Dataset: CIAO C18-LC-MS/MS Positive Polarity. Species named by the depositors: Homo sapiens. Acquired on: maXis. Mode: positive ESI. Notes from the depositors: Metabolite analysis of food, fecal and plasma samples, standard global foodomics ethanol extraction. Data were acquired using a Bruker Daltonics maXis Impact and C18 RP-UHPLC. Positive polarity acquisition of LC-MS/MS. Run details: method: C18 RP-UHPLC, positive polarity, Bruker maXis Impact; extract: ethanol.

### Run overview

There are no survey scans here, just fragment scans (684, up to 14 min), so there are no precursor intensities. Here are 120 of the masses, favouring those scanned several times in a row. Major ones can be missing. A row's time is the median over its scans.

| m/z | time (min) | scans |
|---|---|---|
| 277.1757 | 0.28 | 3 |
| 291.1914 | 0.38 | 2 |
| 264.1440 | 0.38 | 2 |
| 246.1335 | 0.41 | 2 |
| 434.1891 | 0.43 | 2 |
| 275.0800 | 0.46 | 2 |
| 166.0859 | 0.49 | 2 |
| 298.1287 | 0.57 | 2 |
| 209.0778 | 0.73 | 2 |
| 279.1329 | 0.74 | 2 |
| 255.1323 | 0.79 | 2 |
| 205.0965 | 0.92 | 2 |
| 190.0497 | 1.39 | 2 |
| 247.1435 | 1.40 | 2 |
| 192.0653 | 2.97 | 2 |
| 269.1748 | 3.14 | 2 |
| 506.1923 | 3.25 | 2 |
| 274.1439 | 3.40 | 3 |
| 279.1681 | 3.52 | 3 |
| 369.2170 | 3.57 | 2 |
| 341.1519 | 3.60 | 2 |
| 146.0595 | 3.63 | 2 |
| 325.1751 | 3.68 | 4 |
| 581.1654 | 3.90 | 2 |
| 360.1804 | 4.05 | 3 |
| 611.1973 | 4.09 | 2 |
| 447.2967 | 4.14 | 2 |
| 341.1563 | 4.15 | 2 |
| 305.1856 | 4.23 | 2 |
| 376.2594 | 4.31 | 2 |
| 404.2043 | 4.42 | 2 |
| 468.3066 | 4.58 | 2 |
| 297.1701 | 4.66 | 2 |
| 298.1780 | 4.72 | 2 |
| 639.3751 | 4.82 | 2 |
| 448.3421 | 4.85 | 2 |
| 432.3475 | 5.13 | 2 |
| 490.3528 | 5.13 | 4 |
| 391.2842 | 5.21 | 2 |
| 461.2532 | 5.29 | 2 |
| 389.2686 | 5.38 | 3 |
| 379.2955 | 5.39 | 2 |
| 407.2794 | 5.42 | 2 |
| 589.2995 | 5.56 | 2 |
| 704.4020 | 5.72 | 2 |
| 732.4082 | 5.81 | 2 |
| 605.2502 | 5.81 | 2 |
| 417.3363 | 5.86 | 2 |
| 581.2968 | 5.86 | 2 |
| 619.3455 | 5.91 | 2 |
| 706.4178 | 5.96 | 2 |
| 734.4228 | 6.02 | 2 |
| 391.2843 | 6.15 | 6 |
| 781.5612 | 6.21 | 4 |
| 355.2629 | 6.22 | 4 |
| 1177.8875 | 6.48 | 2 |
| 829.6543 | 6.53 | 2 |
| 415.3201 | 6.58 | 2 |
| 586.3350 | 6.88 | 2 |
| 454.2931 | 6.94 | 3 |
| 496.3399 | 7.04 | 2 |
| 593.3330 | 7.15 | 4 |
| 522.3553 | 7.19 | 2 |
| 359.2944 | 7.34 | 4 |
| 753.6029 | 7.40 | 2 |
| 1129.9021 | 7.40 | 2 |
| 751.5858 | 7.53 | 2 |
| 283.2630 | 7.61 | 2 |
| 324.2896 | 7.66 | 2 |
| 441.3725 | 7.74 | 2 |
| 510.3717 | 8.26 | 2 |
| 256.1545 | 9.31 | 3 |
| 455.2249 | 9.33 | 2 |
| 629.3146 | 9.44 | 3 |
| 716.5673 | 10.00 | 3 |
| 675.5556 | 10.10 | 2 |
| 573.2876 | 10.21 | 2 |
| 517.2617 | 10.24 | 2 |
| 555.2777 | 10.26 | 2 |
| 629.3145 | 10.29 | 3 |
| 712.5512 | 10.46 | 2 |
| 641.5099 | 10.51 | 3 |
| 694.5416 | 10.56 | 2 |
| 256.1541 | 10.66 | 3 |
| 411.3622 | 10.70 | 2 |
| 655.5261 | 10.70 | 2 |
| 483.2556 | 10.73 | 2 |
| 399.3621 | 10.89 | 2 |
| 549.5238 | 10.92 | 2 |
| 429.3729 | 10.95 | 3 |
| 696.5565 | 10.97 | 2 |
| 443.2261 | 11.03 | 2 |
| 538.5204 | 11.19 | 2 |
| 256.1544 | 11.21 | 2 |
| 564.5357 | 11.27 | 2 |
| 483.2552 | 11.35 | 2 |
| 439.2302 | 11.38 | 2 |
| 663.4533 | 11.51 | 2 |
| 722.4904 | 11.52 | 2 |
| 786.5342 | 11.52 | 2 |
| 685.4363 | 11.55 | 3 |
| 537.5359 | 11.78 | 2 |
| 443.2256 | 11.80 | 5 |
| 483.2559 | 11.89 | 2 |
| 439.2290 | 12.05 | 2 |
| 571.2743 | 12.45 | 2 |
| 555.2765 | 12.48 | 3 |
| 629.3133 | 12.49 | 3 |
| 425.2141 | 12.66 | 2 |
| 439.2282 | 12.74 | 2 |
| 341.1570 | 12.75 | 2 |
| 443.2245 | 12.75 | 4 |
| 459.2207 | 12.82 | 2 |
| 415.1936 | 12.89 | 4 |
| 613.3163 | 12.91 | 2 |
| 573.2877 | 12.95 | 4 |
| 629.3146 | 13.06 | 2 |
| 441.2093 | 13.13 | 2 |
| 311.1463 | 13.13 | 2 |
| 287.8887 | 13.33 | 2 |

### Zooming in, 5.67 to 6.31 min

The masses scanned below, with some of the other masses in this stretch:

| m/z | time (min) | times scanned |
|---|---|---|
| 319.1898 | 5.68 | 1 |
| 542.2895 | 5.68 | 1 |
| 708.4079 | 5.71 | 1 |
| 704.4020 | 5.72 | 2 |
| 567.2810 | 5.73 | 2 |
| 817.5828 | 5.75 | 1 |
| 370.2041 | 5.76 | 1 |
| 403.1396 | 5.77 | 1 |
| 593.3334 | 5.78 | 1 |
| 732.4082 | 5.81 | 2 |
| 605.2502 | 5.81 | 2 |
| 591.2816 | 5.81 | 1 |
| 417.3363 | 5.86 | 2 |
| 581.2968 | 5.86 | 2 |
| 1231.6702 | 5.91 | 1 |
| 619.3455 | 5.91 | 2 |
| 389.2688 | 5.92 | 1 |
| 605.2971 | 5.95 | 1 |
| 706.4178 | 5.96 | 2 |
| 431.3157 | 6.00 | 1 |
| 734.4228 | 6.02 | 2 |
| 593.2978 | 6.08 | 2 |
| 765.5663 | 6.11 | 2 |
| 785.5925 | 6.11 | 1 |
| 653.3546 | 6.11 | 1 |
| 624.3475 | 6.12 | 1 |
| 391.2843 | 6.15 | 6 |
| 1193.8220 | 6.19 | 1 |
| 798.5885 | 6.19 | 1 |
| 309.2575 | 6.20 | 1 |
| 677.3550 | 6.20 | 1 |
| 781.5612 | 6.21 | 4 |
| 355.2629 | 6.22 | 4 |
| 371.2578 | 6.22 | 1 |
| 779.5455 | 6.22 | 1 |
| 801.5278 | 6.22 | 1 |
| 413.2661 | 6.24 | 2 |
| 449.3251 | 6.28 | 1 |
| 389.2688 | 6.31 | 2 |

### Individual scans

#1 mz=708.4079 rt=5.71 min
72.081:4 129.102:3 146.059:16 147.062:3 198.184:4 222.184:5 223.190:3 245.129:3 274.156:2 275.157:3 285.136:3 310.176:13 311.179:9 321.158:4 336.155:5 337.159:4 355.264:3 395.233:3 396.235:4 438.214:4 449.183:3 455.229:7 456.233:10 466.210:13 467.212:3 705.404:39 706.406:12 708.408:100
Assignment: By mass alone: 129.102 C6H13N2O+, 72.081 C4H10N+.

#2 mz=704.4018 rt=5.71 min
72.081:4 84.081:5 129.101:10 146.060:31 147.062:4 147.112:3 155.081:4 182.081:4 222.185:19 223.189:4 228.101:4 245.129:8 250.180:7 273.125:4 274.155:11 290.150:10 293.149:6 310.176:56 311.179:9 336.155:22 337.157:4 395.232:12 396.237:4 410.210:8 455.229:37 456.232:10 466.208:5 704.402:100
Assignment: By mass alone: 155.081 C7H11N2O2+, 147.112 C6H15N2O2+, 84.081 C5H10N+, 72.081 C4H10N+.

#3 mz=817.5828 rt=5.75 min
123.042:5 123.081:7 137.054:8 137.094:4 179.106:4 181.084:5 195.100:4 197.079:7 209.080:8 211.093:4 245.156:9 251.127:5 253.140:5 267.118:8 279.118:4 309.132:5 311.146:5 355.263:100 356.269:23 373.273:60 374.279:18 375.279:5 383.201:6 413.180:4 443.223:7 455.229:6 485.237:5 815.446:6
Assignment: The ion is C48H81O10+. Estimated probability 1.00. Class: Steroids and steroid derivatives.
Peak formulas, by exact mass: 179.106 C11H15O2+; 251.127 C14H19O4+; 309.132 C16H21O6+; 355.263 C24H35O2+; 373.273 C24H37O3+; 413.180 C20H29O9+; 485.237 C24H37O10+

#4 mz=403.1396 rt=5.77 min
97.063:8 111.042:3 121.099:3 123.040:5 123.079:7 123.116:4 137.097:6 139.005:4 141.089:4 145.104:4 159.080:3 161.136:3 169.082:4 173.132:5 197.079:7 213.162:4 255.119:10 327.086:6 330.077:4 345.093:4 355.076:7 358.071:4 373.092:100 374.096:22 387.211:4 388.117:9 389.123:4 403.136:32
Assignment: C21H23O8+; most likely C21H22O8 as [M+H]+. No structure assigned.

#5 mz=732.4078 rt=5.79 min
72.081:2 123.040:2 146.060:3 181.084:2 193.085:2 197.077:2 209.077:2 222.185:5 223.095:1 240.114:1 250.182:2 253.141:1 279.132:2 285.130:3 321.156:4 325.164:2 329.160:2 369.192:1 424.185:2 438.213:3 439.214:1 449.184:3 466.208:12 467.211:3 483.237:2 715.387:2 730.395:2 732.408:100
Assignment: By mass alone: 72.081 C4H10N+.

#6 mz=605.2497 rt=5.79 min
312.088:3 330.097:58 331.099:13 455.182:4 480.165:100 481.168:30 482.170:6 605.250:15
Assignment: No confident match or formula.

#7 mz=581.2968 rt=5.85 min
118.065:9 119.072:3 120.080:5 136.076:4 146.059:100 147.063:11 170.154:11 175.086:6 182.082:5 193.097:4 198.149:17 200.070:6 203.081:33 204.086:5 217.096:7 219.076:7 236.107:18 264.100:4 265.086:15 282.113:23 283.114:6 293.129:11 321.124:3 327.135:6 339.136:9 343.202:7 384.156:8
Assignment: Tentative composition C31H41N4O7+. Estimated probability 0.74.
Peak formulas, by exact mass: 118.065 C8H8N+; 120.080 C8H10N+; 136.076 C8H10NO+; 146.059 C9H8NO+; 170.154 C10H20NO+; 175.086 C10H11N2O+; 198.149 C11H20NO2+; 200.070 C12H10NO2+; 203.081 C11H11N2O2+; 217.096 C12H13N2O2+; 219.076 C11H11N2O3+; 236.107 C16H14NO+

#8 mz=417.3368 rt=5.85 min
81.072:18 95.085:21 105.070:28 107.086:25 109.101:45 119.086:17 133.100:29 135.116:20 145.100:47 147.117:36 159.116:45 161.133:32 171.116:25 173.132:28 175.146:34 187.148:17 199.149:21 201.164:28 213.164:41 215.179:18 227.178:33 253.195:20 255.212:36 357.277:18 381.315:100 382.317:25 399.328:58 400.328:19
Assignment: C27H45O3+; most likely C27H48O5 as [M+H-2H2O]+. No structure assigned. Estimated probability 0.87. Class: Steroids and steroid derivatives.
Peak formulas, by exact mass: 95.085 C7H11+; 105.070 C8H9+; 107.086 C8H11+; 109.101 C8H13+; 135.116 C10H15+; 145.100 C11H13+; 147.117 C11H15+; 159.116 C12H15+; 171.116 C13H15+; 173.132 C13H17+; 187.148 C14H19+; 201.164 C15H21+; 213.164 C16H21+; 215.179 C16H23+; 227.178 C17H23+; 357.277 C24H37O2+ loss of C3H8O; 381.315 C27H41O+ loss of 2 H2O
Possible structures for C27H48O5 [M+H-2H2O]+ (probability): CC(CO)CC(O)CC(C)C1CCC2C3C(O)CC4CC(O)CCC4(C)C3CC(O)C12C (0.06); Latimerol, CC(CCCC(CO)CO)C1CCC2C3C(O)CC4CC(O)CCC4(C)C3CC(O)C12C (0.05); 5beta-Bufol, CC(CCCC(C)(O)CO)C1CCC2C3C(O)CC4CC(O)CCC4(C)C3CC(O)C12C (0.04); other (0.85)

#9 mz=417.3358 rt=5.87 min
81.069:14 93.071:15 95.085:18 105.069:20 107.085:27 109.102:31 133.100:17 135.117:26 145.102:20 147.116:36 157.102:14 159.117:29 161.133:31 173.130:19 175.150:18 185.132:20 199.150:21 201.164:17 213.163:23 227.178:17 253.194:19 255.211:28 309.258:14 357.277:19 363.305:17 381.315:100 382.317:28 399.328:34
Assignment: C27H45O3+; most likely C27H48O5 as [M+H-2H2O]+. No structure assigned. Estimated probability 0.86.
Peak formulas, by exact mass: 81.069 C6H9+; 95.085 C7H11+; 105.069 C8H9+; 107.085 C8H11+; 133.100 C10H13+; 135.117 C10H15+; 147.116 C11H15+; 159.117 C12H15+; 161.133 C12H17+; 185.132 C14H17+; 213.163 C16H21+; 227.178 C17H23+; 255.211 C19H27+; 357.277 C24H37O2+ loss of C3H8O; 381.315 C27H41O+ loss of 2 H2O
Possible structures for C27H48O5 [M+H-2H2O]+ (probability): CC(CO)CC(O)CC(C)C1CCC2C3C(O)CC4CC(O)CCC4(C)C3CC(O)C12C (0.06); Latimerol, CC(CCCC(CO)CO)C1CCC2C3C(O)CC4CC(O)CCC4(C)C3CC(O)C12C (0.05); 5beta-Bufol, CC(CCCC(C)(O)CO)C1CCC2C3C(O)CC4CC(O)CCC4(C)C3CC(O)C12C (0.04); other (0.85)

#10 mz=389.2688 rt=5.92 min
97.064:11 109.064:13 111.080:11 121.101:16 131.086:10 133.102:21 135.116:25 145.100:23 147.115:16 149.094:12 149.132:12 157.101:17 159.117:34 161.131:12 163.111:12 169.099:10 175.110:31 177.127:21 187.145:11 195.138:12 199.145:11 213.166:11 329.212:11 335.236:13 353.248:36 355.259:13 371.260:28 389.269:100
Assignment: The ion is C24H37O4+. Estimated probability 1.00. Class: Steroids and steroid derivatives.
Peak formulas, by exact mass: 97.064 C6H9O+; 109.064 C7H9O+; 111.080 C7H11O+; 131.086 C10H11+; 135.116 C10H15+; 145.100 C11H13+; 149.132 C11H17+; 157.101 C12H13+; 159.117 C12H15+; 163.111 C11H15O+; 175.110 C12H15O+; 177.127 C12H17O+; 195.138 C12H19O2+; 335.236 C24H31O+ loss of 3 H2O; 353.248 C24H33O2+ loss of 2 H2O; 389.269 C24H37O4+ precursor

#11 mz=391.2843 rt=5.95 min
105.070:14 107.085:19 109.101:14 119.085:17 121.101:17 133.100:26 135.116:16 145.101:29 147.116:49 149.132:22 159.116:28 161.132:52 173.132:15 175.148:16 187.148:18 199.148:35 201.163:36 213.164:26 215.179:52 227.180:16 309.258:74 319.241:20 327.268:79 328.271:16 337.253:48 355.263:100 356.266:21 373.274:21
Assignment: Level 2: 12-Ketolithocholic acid | C24H38O4 | [M+H]+ | C1(O)CCC2(C)C(CCC3C2CC(=O)C2(C)C(C(C)CCC(=O)O)CCC32)C1 Isomers are not excluded. Belongs to Steroids and steroid derivatives.
Peak formulas, by exact mass: 105.070 C8H9+; 107.085 C8H11+; 109.101 C8H13+; 119.085 C9H11+; 133.100 C10H13+; 135.116 C10H15+; 145.101 C11H13+; 147.116 C11H15+; 149.132 C11H17+; 159.116 C12H15+; 161.132 C12H17+; 173.132 C13H17+; 175.148 C13H19+; 187.148 C14H19+; 199.148 C15H19+; 201.163 C15H21+; 213.164 C16H21+; 215.179 C16H23+; 309.258 C23H33+; 319.241 C24H31+; 327.268 C23H35O+ loss of CH2O2 + H2O; 337.253 C24H33O+ loss of 3 H2O; 355.263 C24H35O2+ loss of 2 H2O; 373.274 C24H37O3+ loss of H2O

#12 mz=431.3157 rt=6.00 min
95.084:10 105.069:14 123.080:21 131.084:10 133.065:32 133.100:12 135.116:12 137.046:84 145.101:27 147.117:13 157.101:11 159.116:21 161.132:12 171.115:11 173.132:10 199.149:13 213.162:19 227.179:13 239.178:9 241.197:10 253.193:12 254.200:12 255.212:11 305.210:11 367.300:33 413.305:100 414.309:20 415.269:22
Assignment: The ion is C27H43O4+. Estimated probability 0.99. Class: Steroids and steroid derivatives.
Peak formulas, by exact mass: 105.069 C8H9+; 133.065 C9H9O+; 133.100 C10H13+; 135.116 C10H15+; 145.101 C11H13+; 147.117 C11H15+; 157.101 C12H13+; 159.116 C12H15+; 161.132 C12H17+; 173.132 C13H17+; 227.179 C17H23+; 239.178 C18H23+; 253.193 C19H25+; 305.210 C19H29O3+; 413.305 C27H41O3+ loss of H2O

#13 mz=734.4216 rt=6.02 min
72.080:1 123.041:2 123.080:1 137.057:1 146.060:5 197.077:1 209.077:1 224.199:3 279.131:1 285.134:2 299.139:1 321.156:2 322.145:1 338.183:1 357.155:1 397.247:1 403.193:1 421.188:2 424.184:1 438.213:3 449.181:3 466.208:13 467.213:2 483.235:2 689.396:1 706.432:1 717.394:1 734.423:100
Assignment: Losses from the precursor: NH3 to 717.394.

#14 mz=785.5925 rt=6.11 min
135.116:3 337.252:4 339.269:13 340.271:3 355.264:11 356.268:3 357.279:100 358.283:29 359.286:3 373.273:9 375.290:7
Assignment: The ion is C48H81O8+. Estimated probability 1.00. Class: Steroids and steroid derivatives.
Peak formulas, by exact mass: 357.279 C24H37O2+; 373.273 C24H37O3+

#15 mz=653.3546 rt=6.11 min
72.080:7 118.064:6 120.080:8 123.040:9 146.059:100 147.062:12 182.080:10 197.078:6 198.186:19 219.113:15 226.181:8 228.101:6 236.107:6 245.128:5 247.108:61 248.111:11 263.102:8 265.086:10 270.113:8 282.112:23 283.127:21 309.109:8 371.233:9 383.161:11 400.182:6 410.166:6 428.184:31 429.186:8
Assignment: By mass alone: 120.080 C8H10N+, 72.080 C4H10N+.

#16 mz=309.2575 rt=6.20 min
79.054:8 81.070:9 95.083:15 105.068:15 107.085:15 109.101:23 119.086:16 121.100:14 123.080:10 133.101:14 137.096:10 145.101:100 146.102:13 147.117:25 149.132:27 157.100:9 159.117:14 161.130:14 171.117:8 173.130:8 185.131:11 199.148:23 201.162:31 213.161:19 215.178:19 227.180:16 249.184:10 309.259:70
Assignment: By mass alone: 171.117 C13H15+, 159.117 C12H15+, 149.132 C11H17+, 145.101 C11H13+, 133.101 C10H13+, 109.101 C8H13+, 107.085 C8H11+, 81.070 C6H9+, 79.054 C6H7+.

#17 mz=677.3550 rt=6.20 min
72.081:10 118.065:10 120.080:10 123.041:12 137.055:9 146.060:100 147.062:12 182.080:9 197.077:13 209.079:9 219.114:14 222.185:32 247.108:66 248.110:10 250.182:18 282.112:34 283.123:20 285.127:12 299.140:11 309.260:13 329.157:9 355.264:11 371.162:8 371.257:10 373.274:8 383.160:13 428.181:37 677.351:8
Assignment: By mass alone: 118.065 C8H8N+, 72.081 C4H10N+.

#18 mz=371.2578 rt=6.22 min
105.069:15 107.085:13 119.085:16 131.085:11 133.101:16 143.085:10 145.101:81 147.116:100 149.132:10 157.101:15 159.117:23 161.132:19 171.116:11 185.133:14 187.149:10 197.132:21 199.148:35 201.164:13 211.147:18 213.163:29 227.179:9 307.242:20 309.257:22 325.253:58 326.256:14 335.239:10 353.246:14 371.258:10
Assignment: The ion is C24H35O3+. Estimated probability 1.00. Class: Steroids and steroid derivatives.
Peak formulas, by exact mass: 105.069 C8H9+; 107.085 C8H11+; 119.085 C9H11+; 131.085 C10H11+; 133.101 C10H13+; 143.085 C11H11+; 145.101 C11H13+; 147.116 C11H15+; 149.132 C11H17+; 157.101 C12H13+; 159.117 C12H15+; 161.132 C12H17+; 171.116 C13H15+; 185.133 C14H17+; 197.132 C15H17+; 199.148 C15H19+; 211.147 C16H19+; 213.163 C16H21+; 227.179 C17H23+; 307.242 C23H31+ loss of CH2O2 + H2O; 309.257 C23H33+ loss of CH2O3; 325.253 C23H33O+ loss of CH2O2; 353.246 C24H33O2+ loss of H2O; 371.258 C24H35O3+ precursor

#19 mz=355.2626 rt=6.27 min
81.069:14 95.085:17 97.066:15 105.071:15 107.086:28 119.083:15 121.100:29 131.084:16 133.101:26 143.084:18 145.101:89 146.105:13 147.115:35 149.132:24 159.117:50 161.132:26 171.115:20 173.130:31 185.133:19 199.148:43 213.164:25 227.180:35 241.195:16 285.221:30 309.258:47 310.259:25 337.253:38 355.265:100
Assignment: This mass peaks at the same time as that of scan 11, and together they fit one molecule, C24H38O4, as [M+H]+ there and [M+H-2H2O]+ here. Without that clue: By mass alone: 161.132 C12H17+, 159.117 C12H15+, 149.132 C11H17+, 145.101 C11H13+, 133.101 C10H13+, 95.085 C7H11+, 81.069 C6H9+.

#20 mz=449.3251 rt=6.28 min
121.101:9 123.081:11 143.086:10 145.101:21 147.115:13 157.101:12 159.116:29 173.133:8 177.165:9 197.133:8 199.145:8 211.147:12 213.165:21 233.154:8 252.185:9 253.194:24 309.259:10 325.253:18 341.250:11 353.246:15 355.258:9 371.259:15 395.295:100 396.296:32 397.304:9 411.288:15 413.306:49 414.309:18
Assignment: The ion is C27H45O5+.

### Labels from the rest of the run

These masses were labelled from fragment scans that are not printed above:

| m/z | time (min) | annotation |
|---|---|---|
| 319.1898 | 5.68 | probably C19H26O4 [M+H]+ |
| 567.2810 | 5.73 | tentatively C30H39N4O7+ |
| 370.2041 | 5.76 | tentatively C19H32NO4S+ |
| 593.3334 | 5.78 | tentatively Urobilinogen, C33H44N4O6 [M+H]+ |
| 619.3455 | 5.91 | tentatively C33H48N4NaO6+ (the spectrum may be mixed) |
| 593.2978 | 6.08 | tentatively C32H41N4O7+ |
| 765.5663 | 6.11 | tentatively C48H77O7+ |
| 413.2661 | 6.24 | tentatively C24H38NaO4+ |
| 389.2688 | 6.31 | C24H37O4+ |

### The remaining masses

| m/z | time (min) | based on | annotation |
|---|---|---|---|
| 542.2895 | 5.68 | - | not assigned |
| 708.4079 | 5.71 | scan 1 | not assigned |
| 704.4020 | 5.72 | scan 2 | not assigned |
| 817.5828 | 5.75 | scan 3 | C48H81O10+ |
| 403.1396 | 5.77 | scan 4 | probably C21H22O8 [M+H]+ |
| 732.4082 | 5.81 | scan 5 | not assigned |
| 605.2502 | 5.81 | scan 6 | not assigned |
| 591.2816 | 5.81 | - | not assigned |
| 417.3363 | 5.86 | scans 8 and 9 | probably C27H48O5 [M+H-2H2O]+ |
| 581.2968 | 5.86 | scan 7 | tentatively C31H41N4O7+ |
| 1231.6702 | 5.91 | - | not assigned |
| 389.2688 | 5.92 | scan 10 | C24H37O4+ |
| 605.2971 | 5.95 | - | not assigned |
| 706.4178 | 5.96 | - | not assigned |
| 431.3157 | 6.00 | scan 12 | C27H43O4+ |
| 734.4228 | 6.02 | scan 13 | not assigned |
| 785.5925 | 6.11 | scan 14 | C48H81O8+ |
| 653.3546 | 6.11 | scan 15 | not assigned |
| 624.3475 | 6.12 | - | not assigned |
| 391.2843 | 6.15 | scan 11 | putatively 12-Ketolithocholic acid, C24H38O4 [M+H]+ |
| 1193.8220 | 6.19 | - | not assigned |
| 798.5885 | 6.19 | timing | probably [2M+NH4]+ of the molecule that gives 391.2843 (putatively 12-Ketolithocholic acid) |
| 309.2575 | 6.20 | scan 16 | not assigned |
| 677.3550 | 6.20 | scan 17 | not assigned |
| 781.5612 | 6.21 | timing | probably [2M+H]+ of the molecule that gives 391.2843 (putatively 12-Ketolithocholic acid) |
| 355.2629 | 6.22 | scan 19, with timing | probably [M+H-2H2O]+ of the molecule that gives 391.2843 (putatively 12-Ketolithocholic acid) |
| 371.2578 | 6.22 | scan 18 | C24H35O3+ |
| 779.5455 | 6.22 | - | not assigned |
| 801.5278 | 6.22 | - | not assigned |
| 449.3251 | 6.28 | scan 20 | probably C27H45O5+ |

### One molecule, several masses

- At 6.15 min, 4 masses probably come from one molecule, putatively 12-Ketolithocholic acid (C24H38O4): 391.2843 [M+H]+, 355.2629 [M+H-2H2O]+, 781.5612 [2M+H]+ and 798.5885 [2M+NH4]+.